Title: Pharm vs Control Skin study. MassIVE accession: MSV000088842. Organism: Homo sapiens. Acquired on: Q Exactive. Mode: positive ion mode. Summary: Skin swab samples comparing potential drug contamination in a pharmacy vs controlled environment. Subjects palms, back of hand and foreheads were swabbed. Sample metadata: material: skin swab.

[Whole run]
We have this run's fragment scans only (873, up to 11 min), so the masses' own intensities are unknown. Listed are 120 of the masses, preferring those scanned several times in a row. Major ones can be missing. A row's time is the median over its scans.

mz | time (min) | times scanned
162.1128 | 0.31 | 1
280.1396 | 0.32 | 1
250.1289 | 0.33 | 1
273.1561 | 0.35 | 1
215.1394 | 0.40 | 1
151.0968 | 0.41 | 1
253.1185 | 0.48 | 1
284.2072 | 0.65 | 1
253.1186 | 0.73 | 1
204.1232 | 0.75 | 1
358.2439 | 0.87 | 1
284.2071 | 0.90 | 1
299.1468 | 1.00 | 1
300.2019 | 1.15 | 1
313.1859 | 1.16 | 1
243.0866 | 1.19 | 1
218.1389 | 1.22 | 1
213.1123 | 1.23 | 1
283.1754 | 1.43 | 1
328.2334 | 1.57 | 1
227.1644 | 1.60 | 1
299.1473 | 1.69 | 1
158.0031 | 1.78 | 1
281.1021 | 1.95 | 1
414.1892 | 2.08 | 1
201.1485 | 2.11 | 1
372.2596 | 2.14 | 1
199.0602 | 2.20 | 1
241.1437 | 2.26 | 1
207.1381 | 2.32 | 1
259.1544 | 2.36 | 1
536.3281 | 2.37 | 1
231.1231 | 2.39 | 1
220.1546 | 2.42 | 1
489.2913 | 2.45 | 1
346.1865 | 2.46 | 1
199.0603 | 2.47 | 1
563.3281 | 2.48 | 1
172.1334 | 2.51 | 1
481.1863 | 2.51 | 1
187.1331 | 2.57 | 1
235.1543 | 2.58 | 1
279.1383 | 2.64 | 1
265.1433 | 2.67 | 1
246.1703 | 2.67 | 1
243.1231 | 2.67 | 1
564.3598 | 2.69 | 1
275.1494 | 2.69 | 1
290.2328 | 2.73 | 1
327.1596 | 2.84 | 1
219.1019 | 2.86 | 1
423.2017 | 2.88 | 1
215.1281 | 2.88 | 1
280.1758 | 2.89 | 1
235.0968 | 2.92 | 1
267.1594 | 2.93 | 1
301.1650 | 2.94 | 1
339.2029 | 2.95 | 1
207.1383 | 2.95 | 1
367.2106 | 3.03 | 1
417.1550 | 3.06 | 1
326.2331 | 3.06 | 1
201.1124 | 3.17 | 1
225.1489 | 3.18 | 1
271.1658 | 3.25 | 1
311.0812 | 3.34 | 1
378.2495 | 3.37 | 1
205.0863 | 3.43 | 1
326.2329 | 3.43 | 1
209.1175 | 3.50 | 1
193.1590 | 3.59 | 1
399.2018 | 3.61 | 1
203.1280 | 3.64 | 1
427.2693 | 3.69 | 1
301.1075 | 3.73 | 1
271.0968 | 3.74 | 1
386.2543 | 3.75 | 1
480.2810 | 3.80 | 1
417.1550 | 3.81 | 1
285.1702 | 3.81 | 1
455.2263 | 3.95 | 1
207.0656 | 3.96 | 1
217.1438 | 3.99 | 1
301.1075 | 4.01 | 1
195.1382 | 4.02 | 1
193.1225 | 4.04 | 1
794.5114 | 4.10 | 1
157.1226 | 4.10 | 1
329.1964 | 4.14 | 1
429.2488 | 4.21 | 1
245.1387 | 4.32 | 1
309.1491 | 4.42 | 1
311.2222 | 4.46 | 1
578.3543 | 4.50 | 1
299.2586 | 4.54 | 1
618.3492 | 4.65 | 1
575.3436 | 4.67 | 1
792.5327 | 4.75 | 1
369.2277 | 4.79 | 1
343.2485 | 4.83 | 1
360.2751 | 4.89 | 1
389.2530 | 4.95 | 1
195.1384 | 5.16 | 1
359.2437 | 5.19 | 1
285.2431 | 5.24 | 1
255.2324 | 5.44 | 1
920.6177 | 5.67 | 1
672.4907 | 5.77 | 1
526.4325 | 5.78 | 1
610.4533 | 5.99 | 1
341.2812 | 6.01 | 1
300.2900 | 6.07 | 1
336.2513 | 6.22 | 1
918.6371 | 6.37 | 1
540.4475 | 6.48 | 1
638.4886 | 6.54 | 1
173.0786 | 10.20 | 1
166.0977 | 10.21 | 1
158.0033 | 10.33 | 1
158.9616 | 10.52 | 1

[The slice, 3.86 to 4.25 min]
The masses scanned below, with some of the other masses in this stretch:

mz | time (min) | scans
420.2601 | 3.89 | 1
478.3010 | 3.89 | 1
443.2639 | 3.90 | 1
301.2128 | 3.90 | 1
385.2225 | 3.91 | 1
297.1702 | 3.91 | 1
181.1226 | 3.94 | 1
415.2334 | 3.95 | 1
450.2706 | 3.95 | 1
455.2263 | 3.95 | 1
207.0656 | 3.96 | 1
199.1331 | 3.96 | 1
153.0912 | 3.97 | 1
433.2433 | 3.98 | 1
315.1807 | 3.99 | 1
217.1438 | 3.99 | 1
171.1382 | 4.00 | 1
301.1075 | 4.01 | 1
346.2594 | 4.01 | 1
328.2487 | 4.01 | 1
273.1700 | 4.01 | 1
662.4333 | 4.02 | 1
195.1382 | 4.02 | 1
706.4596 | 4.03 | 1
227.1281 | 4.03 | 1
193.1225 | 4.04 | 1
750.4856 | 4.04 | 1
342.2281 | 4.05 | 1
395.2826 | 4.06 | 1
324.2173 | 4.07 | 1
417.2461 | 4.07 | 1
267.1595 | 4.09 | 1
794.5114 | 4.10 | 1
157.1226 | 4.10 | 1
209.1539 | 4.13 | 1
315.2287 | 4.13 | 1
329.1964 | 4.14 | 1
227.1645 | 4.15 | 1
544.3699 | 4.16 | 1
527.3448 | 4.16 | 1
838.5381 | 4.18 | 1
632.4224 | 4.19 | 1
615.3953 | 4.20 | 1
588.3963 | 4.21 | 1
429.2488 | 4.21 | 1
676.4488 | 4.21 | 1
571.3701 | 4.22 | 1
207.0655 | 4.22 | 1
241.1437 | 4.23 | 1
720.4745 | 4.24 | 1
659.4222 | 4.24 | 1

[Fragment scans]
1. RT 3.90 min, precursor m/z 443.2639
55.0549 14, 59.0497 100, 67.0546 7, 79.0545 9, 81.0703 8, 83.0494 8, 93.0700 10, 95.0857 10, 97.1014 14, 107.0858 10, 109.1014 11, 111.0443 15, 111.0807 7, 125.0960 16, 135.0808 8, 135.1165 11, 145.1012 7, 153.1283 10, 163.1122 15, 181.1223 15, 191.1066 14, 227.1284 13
Tentative composition C23H39O8+. This spectrum alone may not be enough to confirm it. (p = 0.52).
Peak formulas, by exact mass: 55.0549 C4H7+; 59.0497 C3H7O+; 67.0546 C5H7+; 79.0545 C6H7+; 81.0703 C6H9+; 83.0494 C5H7O+; 93.0700 C7H9+; 95.0857 C7H11+; 97.1014 C7H13+; 107.0858 C8H11+; 109.1014 C8H13+; 111.0443 C6H7O2+; 111.0807 C7H11O+; 125.0960 C8H13O+; 135.0808 C9H11O+; 135.1165 C10H15+; 145.1012 C11H13+; 153.1283 C10H17O+; 163.1122 C11H15O+; 181.1223 C11H17O2+; 191.1066 C12H15O2+; 227.1284 C12H19O4+

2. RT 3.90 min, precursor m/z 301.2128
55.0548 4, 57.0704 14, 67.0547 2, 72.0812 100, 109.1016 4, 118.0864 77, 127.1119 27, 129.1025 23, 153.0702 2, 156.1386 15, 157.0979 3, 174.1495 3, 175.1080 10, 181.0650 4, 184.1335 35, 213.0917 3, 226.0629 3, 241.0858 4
Ion C15H29N2O4+, likely [M+H]+ of C15H28N2O4; structure open. (p = 0.99). Class: Carboxylic acids and derivatives.
Peak formulas, by exact mass: 57.0704 C4H9+; 72.0812 C4H10N+; 109.1016 C8H13+; 118.0864 C5H12NO2+; 127.1119 C8H15O+; 129.1025 C6H13N2O+; 156.1386 C9H18NO+; 175.1080 C7H15N2O3+; 184.1335 C10H18NO2+
Structure candidates for C15H28N2O4 [M+H]+, most likely first: 0.20 CCCCCCCC(=O)NCC(=O)NC(C(=O)O)C(C)C (in silico); 0.80 not listed

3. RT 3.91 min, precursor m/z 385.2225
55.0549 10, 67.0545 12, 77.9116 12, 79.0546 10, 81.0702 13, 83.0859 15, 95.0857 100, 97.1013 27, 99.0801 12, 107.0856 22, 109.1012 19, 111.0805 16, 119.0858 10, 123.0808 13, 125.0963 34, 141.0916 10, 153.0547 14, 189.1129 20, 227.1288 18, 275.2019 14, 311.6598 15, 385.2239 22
Ion C20H33O7+, likely [M+H]+ of C20H32O7; structure open. (p = 0.74).
Peak formulas, by exact mass: 55.0549 C4H7+; 67.0545 C5H7+; 79.0546 C6H7+; 81.0702 C6H9+; 83.0859 C6H11+; 95.0857 C7H11+; 97.1013 C7H13+; 99.0801 C6H11O+; 107.0856 C8H11+; 109.1012 C8H13+; 111.0805 C7H11O+; 119.0858 C9H11+; 123.0808 C8H11O+; 125.0963 C8H13O+; 141.0916 C8H13O2+; 153.0547 C8H9O3+; 189.1129 C9H17O4+; 227.1288 C12H19O4+; 275.2019 C18H27O2+; 385.2239 C20H33O7+ (precursor)

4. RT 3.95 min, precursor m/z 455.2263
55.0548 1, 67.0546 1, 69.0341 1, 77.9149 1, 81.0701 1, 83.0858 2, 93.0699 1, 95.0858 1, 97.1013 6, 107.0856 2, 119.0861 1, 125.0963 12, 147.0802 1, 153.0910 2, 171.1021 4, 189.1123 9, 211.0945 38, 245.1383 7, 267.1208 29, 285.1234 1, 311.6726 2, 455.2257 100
Tentative composition C21H36NaO9+.
Peak formulas, by exact mass: 83.0858 C6H11+; 97.1013 C7H13+; 107.0856 C8H11+; 125.0963 C8H13O+; 153.0910 C9H13O2+; 171.1021 C9H15O3+; 189.1123 C9H17O4+; 211.0945 C9H16NaO4+; 245.1383 C12H21O5+; 267.1208 C12H20NaO5+; 455.2257 C21H36NaO9+ (precursor)

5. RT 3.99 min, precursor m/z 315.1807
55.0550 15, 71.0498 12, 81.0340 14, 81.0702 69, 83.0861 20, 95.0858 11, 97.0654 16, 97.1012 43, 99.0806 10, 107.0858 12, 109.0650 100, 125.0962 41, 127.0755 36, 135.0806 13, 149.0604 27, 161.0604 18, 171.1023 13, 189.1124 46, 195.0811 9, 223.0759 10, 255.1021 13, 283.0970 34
Ion C16H27O6+, likely [M+H]+ of C16H26O6; structure open. (p = 0.81).
Peak formulas, by exact mass: 55.0550 C4H7+; 71.0498 C4H7O+; 81.0340 C5H5O+; 81.0702 C6H9+; 83.0861 C6H11+; 95.0858 C7H11+; 97.0654 C6H9O+; 97.1012 C7H13+; 99.0806 C6H11O+; 107.0858 C8H11+; 109.0650 C7H9O+; 125.0962 C8H13O+; 127.0755 C7H11O2+; 135.0806 C9H11O+; 149.0604 C9H9O2+; 161.0604 C10H9O2+; 171.1023 C9H15O3+; 189.1124 C9H17O4+

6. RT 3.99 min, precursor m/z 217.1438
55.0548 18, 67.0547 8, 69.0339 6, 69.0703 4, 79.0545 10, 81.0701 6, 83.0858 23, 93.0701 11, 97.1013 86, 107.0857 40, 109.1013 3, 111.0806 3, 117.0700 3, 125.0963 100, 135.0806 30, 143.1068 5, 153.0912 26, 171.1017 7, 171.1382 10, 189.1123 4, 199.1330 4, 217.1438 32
Tentatively azelaic acid monoethyl ester, CCOC(=O)CCCCCCCC(=O)O or a related isomer (C11H20O4, [M+H]+). (p = 0.51).
Peak formulas, by exact mass: 55.0548 C4H7+; 67.0547 C5H7+; 69.0339 C4H5O+; 69.0703 C5H9+; 79.0545 C6H7+; 81.0701 C6H9+; 83.0858 C6H11+; 93.0701 C7H9+; 97.1013 C7H13+; 107.0857 C8H11+; 125.0963 C8H13O+ (loss of C3H8O3); 135.0806 C9H11O+; 143.1068 C8H15O2+ (loss of C3H6O2); 153.0912 C9H13O2+; 171.1017 C9H15O3+ (loss of C2H6O); 171.1382 C10H19O2+ (loss of CH2O2); 189.1123 C9H17O4+ (loss of C2H4); 199.1330 C11H19O3+ (loss of H2O); 217.1438 C11H21O4+ (precursor)
Structure candidates for C11H20O4 [M+H]+, most likely first: 0.47 azelaic acid monoethyl ester, CCOC(=O)CCCCCCCC(=O)O; 0.03 Undecanedioic acid, O=C(O)CCCCCCCCCC(=O)O; 0.50 not listed

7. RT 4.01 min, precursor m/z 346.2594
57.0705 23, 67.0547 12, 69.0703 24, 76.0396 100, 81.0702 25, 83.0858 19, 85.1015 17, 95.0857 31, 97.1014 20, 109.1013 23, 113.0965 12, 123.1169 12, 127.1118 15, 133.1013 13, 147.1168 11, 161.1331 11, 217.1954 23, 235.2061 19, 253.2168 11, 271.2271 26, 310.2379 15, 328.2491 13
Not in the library, but it fragments like 3-hydroxyhexadecanoyl glycine (CCCCCCCCCCCCCC(O)CC(=O)NCC(=O)O) offset by +15.9949 = +O. So [M+H]+ of C18H35NO5. Treat the relationship as a lead only.
Peak formulas, by exact mass: 57.0705 C4H9+; 67.0547 C5H7+; 69.0703 C5H9+; 76.0396 C2H6NO2+; 81.0702 C6H9+; 83.0858 C6H11+; 85.1015 C6H13+; 95.0857 C7H11+; 97.1014 C7H13+; 109.1013 C8H13+; 113.0965 C7H13O+; 123.1169 C9H15+; 127.1118 C8H15O+; 235.2061 C16H27O+; 253.2168 C16H29O2+ (loss of C2H7NO3); 328.2491 C18H34NO4+ (loss of H2O)

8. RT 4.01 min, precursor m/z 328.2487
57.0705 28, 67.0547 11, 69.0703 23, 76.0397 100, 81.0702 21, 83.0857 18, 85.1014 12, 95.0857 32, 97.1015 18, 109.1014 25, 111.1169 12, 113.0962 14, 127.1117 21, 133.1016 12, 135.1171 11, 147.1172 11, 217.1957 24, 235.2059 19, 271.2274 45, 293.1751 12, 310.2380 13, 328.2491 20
Comes out with scan 7, and together they fit one molecule, C18H35NO5, as [M+H]+ there and [M+H-H2O]+ here. So this ion is probably C18H34NO4+.
Peak formulas, by exact mass: 57.0705 C4H9+; 67.0547 C5H7+; 69.0703 C5H9+; 76.0397 C2H6NO2+; 81.0702 C6H9+; 83.0857 C6H11+; 85.1014 C6H13+; 95.0857 C7H11+; 97.1015 C7H13+; 109.1014 C8H13+; 111.1169 C8H15+; 113.0962 C7H13O+; 127.1117 C8H15O+; 135.1171 C10H15+; 235.2059 C16H27O+ (loss of C2H7NO3); 310.2380 C18H32NO3+ (loss of H2O); 328.2491 C18H34NO4+ (precursor)

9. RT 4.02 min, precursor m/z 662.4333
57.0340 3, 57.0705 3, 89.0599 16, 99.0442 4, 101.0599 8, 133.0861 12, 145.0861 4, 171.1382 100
Formula candidates: C30H64NO14+ 0.64. Top candidate: [M+NH4]+ of C30H60O14. Assuming C30H64NO14+: peaks explained: 171.1382 C10H19O2+, 145.0861 C7H13O3+, 133.0861 C6H13O3+, 101.0599 C5H9O2+, 89.0599 C4H9O2+.

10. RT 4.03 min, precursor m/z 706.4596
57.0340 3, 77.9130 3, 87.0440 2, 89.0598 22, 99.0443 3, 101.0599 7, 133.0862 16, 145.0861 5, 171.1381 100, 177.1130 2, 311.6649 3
Formula candidates: C32H68NO15+ 0.61. Top candidate: [M+NH4]+ of C32H64O15. Assuming C32H68NO15+: assigned product ions: 171.1381 C10H19O2+, 145.0861 C7H13O3+, 133.0862 C6H13O3+, 101.0599 C5H9O2+, 89.0598 C4H9O2+.

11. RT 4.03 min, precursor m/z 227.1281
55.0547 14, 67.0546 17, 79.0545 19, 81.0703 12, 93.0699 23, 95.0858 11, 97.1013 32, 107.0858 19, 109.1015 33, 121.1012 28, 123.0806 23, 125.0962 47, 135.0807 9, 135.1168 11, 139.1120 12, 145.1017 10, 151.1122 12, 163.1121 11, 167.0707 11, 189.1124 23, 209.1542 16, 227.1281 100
Ion C12H19O4+, likely [M+H]+ of C12H18O4; structure open. (p = 0.73).
Peak formulas, by exact mass: 55.0547 C4H7+; 67.0546 C5H7+; 79.0545 C6H7+; 81.0703 C6H9+; 93.0699 C7H9+; 95.0858 C7H11+; 97.1013 C7H13+; 107.0858 C8H11+; 109.1015 C8H13+; 121.1012 C9H13+; 123.0806 C8H11O+; 125.0962 C8H13O+; 135.0807 C9H11O+ (loss of C3H8O3); 135.1168 C10H15+ (loss of C2H4O4); 139.1120 C9H15O+ (loss of C3H4O3); 145.1017 C11H13+; 151.1122 C10H15O+ (loss of C2H4O3); 163.1121 C11H15O+ (loss of CH2O2 + H2O); 167.0707 C9H11O3+ (loss of C3H8O); 189.1124 C9H17O4+ (loss of C3H2); 227.1281 C12H19O4+ (precursor)

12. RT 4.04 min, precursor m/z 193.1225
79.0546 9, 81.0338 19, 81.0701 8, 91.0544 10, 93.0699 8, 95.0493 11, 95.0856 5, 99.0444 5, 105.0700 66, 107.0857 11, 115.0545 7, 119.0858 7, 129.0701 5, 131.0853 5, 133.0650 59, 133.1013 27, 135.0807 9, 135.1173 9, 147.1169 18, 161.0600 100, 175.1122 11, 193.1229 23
Ion formula C12H17O2+; adduct and structure open. (p = 0.99).
Peak formulas, by exact mass: 79.0546 C6H7+; 81.0338 C5H5O+; 81.0701 C6H9+; 91.0544 C7H7+; 93.0699 C7H9+; 95.0493 C6H7O+ (loss of C6H10O); 95.0856 C7H11+ (loss of C5H6O2); 99.0444 C5H7O2+ (loss of C7H10); 105.0700 C8H9+ (loss of C4H8O2); 107.0857 C8H11+ (loss of C4H6O2); 115.0545 C9H7+; 119.0858 C9H11+ (loss of C3H6O2); 129.0701 C10H9+; 131.0853 C10H11+ (loss of C2H6O2); 133.0650 C9H9O+ (loss of C3H8O); 133.1013 C10H13+ (loss of C2H4O2); 135.0807 C9H11O+ (loss of C3H6O); 135.1173 C10H15+ (loss of C2H2O2); 147.1169 C11H15+ (loss of CH2O2); 175.1122 C12H15O+ (loss of H2O); 193.1229 C12H17O2+ (precursor)

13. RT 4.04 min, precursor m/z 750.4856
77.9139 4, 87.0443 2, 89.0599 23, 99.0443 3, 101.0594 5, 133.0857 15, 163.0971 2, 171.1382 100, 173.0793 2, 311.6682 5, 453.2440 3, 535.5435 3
By mass alone: 171.1382 C10H19O2+, 133.0857 C6H13O3+, 89.0599 C4H9O2+.

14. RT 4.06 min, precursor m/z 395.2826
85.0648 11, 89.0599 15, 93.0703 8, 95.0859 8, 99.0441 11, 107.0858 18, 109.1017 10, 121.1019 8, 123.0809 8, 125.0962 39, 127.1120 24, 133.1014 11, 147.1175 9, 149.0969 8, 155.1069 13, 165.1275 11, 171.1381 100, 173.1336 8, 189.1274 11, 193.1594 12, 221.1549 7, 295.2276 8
By mass alone: 171.1381 C10H19O2+, 165.1275 C11H17O+, 155.1069 C9H15O2+, 147.1175 C11H15+, 133.1014 C10H13+, 127.1120 C8H15O+, 125.0962 C8H13O+, 123.0809 C8H11O+, 121.1019 C9H13+, 109.1017 C8H13+, 107.0858 C8H11+, 99.0441 C5H7O2+, 95.0859 C7H11+, 93.0703 C7H9+, 89.0599 C4H9O2+, 85.0648 C5H9O+. Formula candidates: C20H43O5S+ 0.14; C22H40N2O2P+ 0.10.

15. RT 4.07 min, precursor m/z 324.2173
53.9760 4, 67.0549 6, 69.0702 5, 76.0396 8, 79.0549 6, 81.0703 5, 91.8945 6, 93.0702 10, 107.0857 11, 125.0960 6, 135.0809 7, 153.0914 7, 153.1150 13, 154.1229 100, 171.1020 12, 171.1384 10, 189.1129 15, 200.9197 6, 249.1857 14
Ion formula C18H30NO4+; adduct and structure open. (p = 1.00).
Peak formulas, by exact mass: 67.0549 C5H7+; 69.0702 C5H9+; 76.0396 C2H6NO2+; 79.0549 C6H7+; 81.0703 C6H9+; 93.0702 C7H9+; 107.0857 C8H11+; 125.0960 C8H13O+; 135.0809 C9H11O+; 153.0914 C9H13O2+; 154.1229 C9H16NO+; 171.1020 C9H15O3+; 171.1384 C10H19O2+; 189.1129 C9H17O4+; 249.1857 C16H25O2+ (loss of C2H5NO2)

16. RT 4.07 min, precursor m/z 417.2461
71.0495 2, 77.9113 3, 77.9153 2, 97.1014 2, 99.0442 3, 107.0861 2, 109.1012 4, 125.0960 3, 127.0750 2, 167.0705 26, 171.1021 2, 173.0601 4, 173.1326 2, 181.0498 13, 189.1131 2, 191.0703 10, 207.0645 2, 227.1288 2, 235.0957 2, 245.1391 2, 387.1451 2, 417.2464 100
Tentative composition C17H33N6O6+. This spectrum alone may not be enough to confirm it. (p = 0.77).
Peak formulas, by exact mass: 71.0495 C4H7O+; 97.1014 C7H13+; 99.0442 C5H7O2+; 107.0861 C8H11+; 109.1012 C8H13+; 125.0960 C8H13O+; 127.0750 C7H11O2+; 167.0705 C9H11O3+; 171.1021 C9H15O3+; 173.0601 C11H9O2+; 173.1326 C13H17+; 181.0498 C9H9O4+; 191.0703 C11H11O3+; 245.1391 C12H21O5+; 417.2464 C17H33N6O6+ (precursor)

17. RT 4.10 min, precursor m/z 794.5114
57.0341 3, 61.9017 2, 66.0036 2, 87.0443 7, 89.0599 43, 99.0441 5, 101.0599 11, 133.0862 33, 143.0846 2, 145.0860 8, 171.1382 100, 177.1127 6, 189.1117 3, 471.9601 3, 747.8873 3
By mass alone: 171.1382 C10H19O2+, 145.0860 C7H13O3+, 133.0862 C6H13O3+, 101.0599 C5H9O2+, 89.0599 C4H9O2+, 87.0443 C4H7O2+.

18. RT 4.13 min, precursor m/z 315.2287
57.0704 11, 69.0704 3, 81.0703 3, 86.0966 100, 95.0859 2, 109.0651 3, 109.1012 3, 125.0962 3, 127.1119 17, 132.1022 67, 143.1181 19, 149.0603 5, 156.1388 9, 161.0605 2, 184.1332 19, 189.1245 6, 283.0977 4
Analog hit: Leu-C7:0 | CCCCCCC(=O)NC(CC(C)C)C(=O)O | [M+H]+ | delta +71.0371 | +C3H5NO. Likely C16H30N2O4, observed as [M+H]+. The scaffold is a hypothesis.
Peak formulas, by exact mass: 57.0704 C4H9+; 69.0704 C5H9+; 86.0966 C5H12N+; 95.0859 C7H11+; 132.1022 C6H14NO2+; 156.1388 C9H18NO+; 184.1332 C10H18NO2+

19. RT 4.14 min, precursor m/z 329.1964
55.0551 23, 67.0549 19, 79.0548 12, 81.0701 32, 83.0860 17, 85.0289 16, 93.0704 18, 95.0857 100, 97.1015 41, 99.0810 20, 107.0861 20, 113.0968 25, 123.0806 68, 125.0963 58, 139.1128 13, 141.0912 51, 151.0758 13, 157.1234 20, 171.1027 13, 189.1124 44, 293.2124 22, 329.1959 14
Ion C17H29O6+, likely [M+H]+ of C17H28O6; structure open. (p = 0.76).
Peak formulas, by exact mass: 55.0551 C4H7+; 67.0549 C5H7+; 79.0548 C6H7+; 81.0701 C6H9+; 83.0860 C6H11+; 85.0289 C4H5O2+; 93.0704 C7H9+; 95.0857 C7H11+; 97.1015 C7H13+; 99.0810 C6H11O+; 107.0861 C8H11+; 113.0968 C7H13O+; 123.0806 C8H11O+; 125.0963 C8H13O+; 139.1128 C9H15O+; 141.0912 C8H13O2+; 151.0758 C9H11O2+; 157.1234 C9H17O2+; 171.1027 C9H15O3+; 189.1124 C9H17O4+; 329.1959 C17H29O6+ (precursor)

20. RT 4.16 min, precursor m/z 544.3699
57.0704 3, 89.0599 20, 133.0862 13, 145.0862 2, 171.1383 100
Ion C25H54NO11+, likely [M+NH4]+ of C25H50O11; structure open. (p = 0.99). Class: Glycerolipids.
Peak formulas, by exact mass: 89.0599 C4H9O2+; 133.0862 C6H13O3+; 171.1383 C10H19O2+
Structure candidates for C25H50O11 [M+NH4]+, most likely first: 0.14 CCCCCCCC(=O)OCCOCCOCCOCC(O)COCCOCCOCCOCCO (in silico); 0.04 CCCCCCCC(=O)OCCOCC(O)COCCOCCOCCOCCOCCOCCO (in silico); 0.03 CCCCCCCC(=O)OCCOCCOCCOCCOCC(O)COCCOCCOCCO (in silico); 0.79 not listed

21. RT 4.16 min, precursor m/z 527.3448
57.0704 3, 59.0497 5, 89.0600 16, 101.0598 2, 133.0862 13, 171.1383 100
Appears at about the same time as scan 20, and together they fit one molecule, C25H50O11, as [M+NH4]+ there and [M+H]+ here. So this ion is probably C25H51O11+.
Peak formulas, by exact mass: 59.0497 C3H7O+; 89.0600 C4H9O2+; 133.0862 C6H13O3+; 171.1383 C10H19O2+

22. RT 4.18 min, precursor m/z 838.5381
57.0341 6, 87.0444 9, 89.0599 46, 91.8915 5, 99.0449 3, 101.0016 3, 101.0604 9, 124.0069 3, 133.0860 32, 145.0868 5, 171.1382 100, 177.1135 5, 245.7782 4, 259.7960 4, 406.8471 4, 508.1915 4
By mass alone: 171.1382 C10H19O2+, 133.0860 C6H13O3+, 101.0604 C5H9O2+, 89.0599 C4H9O2+, 87.0444 C4H7O2+.

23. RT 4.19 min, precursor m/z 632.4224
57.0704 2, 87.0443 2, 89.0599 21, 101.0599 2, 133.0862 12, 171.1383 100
Ion C29H62NO13+, likely [M+NH4]+ of C29H58O13; structure open. (p = 0.99). Class: Glycerolipids.
Peak formulas, by exact mass: 89.0599 C4H9O2+; 133.0862 C6H13O3+; 171.1383 C10H19O2+
Structure candidates for C29H58O13 [M+NH4]+, most likely first: 0.09 CCCCCCCC(=O)OCCOCCOCCOCCOCCOCC(O)COCCOCCOCCOCCO (in silico); 0.06 CCCCCCCC(=O)OCCOCCOCCOCCOCCOCCOCCOCCOCCOCC(O)CO (in silico); 0.85 not listed

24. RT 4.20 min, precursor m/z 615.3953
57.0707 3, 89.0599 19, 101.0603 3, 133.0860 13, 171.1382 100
Appears at about the same time as scan 23, and together they fit one molecule, C29H58O13, as [M+NH4]+ there and [M+H]+ here. That would make the ion C29H59O13+.
Peak formulas, by exact mass: 89.0599 C4H9O2+; 133.0860 C6H13O3+; 171.1382 C10H19O2+

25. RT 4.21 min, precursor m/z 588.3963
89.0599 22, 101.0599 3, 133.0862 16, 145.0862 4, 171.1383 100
Ion C27H58NO12+, likely [M+NH4]+ of C27H54O12; structure open. (p = 0.99). Class: Glycerolipids.
Peak formulas, by exact mass: 89.0599 C4H9O2+; 133.0862 C6H13O3+; 171.1383 C10H19O2+
Structure candidates for C27H54O12 [M+NH4]+, most likely first: 0.48 CCCCCCCC(=O)OCCOCCOCCOCCOCC(O)COCCOCCOCCOCCO; 0.08 CCCCCCCC(=O)OCCOCCOCCOCCOCCOCCOCCOCCOCC(O)CO; 0.44 not listed

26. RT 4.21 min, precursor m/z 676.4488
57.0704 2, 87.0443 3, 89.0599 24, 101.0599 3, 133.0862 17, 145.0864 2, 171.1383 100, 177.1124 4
Ion C31H66NO14+, likely [M+NH4]+ of C31H62O14; structure open. (p = 0.99). Class: Glycerolipids.
Peak formulas, by exact mass: 89.0599 C4H9O2+; 133.0862 C6H13O3+; 171.1383 C10H19O2+
Structure candidates for C31H62O14 [M+NH4]+, most likely first: 0.11 CCCCCCCC(=O)OCCOCCOCCOCCOCCOCCOCC(O)COCCOCCOCCOCCO (in silico); 0.04 CCCCCCCC(=O)OCCOCCOCCOCCOCCOCCOCCOCCOCCOCCOCC(O)CO (in silico); 0.03 CCCCCCCC(=O)OCCOCCOCCOCCOCCOCCOCCOCC(O)COCCOCCOCCO (in silico); 0.82 not listed

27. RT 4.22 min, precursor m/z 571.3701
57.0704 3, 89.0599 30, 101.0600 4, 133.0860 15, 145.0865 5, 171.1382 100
Appears at about the same time as scan 25, and together they fit one molecule, C27H54O12, as [M+NH4]+ there and [M+H]+ here. Tentatively CCCCCCCC(=O)OCCOCCOCCOCCOCC(O)COCCOCCOCCOCCO or a related isomer (C27H54O12, [M+H]+). (p = 0.52). Class: Glycerolipids.
Peak formulas, by exact mass: 89.0599 C4H9O2+; 133.0860 C6H13O3+; 145.0865 C7H13O3+; 171.1382 C10H19O2+
Structure candidates for C27H54O12 [M+H]+, most likely first: 0.41 CCCCCCCC(=O)OCCOCCOCCOCCOCC(O)COCCOCCOCCOCCO; 0.05 CCCCCCCC(=O)OCCOCCOCCOCCOCCOCCOCCOCCOCC(O)CO; 0.54 not listed

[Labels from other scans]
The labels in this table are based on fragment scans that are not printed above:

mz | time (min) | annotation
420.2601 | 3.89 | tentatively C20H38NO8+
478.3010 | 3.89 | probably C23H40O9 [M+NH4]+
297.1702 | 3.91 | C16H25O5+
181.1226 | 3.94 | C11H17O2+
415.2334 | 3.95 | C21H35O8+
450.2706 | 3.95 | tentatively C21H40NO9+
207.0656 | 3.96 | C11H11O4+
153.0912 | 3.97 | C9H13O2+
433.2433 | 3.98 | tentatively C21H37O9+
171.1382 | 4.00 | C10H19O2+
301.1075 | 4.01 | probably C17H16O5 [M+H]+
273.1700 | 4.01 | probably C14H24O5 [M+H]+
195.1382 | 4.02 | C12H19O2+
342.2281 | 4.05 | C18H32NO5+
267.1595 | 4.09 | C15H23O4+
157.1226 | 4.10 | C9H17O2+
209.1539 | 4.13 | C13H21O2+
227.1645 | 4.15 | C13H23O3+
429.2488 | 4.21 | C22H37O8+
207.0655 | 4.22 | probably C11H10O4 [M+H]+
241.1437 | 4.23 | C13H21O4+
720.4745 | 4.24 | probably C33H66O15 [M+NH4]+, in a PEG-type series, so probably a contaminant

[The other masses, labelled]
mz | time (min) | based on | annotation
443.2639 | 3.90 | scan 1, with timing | probably [M+H-H2O]+ of the molecule that gives 478.3010 (C23H40O9)
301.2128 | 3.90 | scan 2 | probably C15H28N2O4 [M+H]+
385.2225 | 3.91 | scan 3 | probably C20H32O7 [M+H]+
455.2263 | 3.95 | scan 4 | tentatively C21H36NaO9+
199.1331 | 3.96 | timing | probably [M+H-H2O]+ of the molecule that gives 217.1438 (tentatively azelaic acid monoethyl ester or an isomer)
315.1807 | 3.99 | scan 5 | probably C16H26O6 [M+H]+
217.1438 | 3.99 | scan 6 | tentatively azelaic acid monoethyl ester or an isomer, C11H20O4 [M+H]+
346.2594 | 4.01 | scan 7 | probably C18H35NO5 [M+H]+
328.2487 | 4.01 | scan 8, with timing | probably [M+H-H2O]+ of the molecule that gives 346.2594 (C18H35NO5)
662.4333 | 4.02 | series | likely an ethoxylated polymer, one of a series 44.026 Da apart in neutral mass
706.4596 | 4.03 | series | likely an ethoxylated polymer, one of a series 44.026 Da apart in neutral mass
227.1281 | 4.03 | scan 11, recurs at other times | probably C12H18O4 [M+H]+ (perhaps background, or a peak's tail)
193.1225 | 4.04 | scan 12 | C12H17O2+
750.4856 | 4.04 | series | likely an ethoxylated polymer, one of a series 44.026 Da apart in neutral mass
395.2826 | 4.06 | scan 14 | unlabelled
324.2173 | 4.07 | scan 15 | C18H30NO4+
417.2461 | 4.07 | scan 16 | tentatively C17H33N6O6+
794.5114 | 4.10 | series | likely an ethoxylated polymer, one of a series 44.026 Da apart in neutral mass
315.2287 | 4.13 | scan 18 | probably C16H30N2O4 [M+H]+
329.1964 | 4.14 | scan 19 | probably C17H28O6 [M+H]+
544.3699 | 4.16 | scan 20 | probably C25H50O11 [M+NH4]+, in a PEG-type series, so probably a contaminant
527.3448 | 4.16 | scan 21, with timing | probably [M+H]+ of the molecule that gives 544.3699 (C25H50O11), in a PEG-type series, so probably a contaminant
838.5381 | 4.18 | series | likely an ethoxylated polymer, one of a series 44.026 Da apart in neutral mass
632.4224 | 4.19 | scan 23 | probably C29H58O13 [M+NH4]+, in a PEG-type series, so probably a contaminant
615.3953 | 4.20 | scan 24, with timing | probably [M+H]+ of the molecule that gives 632.4224 (C29H58O13), in a PEG-type series, so probably a contaminant
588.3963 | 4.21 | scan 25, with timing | probably [M+NH4]+ of the molecule that gives 571.3701 (tentatively CCCCCCCC(=O)OCCOCCOCCOCCOCC(O)COCCOCCOCCOCCO or an isomer), usually a lab contaminant
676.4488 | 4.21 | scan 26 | probably C31H62O14 [M+NH4]+, in a PEG-type series, so probably a contaminant
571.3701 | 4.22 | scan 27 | tentatively CCCCCCCC(=O)OCCOCCOCCOCCOCC(O)COCCOCCOCCOCCO or an isomer, C27H54O12 [M+H]+, usually a lab contaminant
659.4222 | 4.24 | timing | probably [M+H]+ of the molecule that gives 676.4488 (C31H62O14), in a PEG-type series, so probably a contaminant

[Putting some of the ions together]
- At 3.89 min, 2 masses probably come from one molecule, C23H40O9: 478.3010 [M+NH4]+ and 443.2639 [M+H-H2O]+.
- At 3.99 min, 2 masses probably come from one molecule, tentatively azelaic acid monoethyl ester or an isomer (C11H20O4): 217.1438 [M+H]+ and 199.1331 [M+H-H2O]+.
- At 4.01 min, 2 masses probably come from one molecule, C18H35NO5: 346.2594 [M+H]+ and 328.2487 [M+H-H2O]+.
- At 4.16 min, 2 masses probably come from one molecule, C25H50O11, in a PEG-type series, so probably a contaminant: 544.3699 [M+NH4]+ and 527.3448 [M+H]+.
- At 4.19 min, 2 masses probably come from one molecule, C29H58O13, in a PEG-type series, so probably a contaminant: 632.4224 [M+NH4]+ and 615.3953 [M+H]+.
- At 4.21 min, 2 masses probably come from one molecule, C31H62O14, in a PEG-type series, so probably a contaminant: 676.4488 [M+NH4]+ and 659.4222 [M+H]+.
- At 4.22 min, 2 masses probably come from one molecule, tentatively CCCCCCCC(=O)OCCOCCOCCOCCOCC(O)COCCOCCOCCOCCO or an isomer (C27H54O12), usually a lab contaminant: 571.3701 [M+H]+ and 588.3963 [M+NH4]+.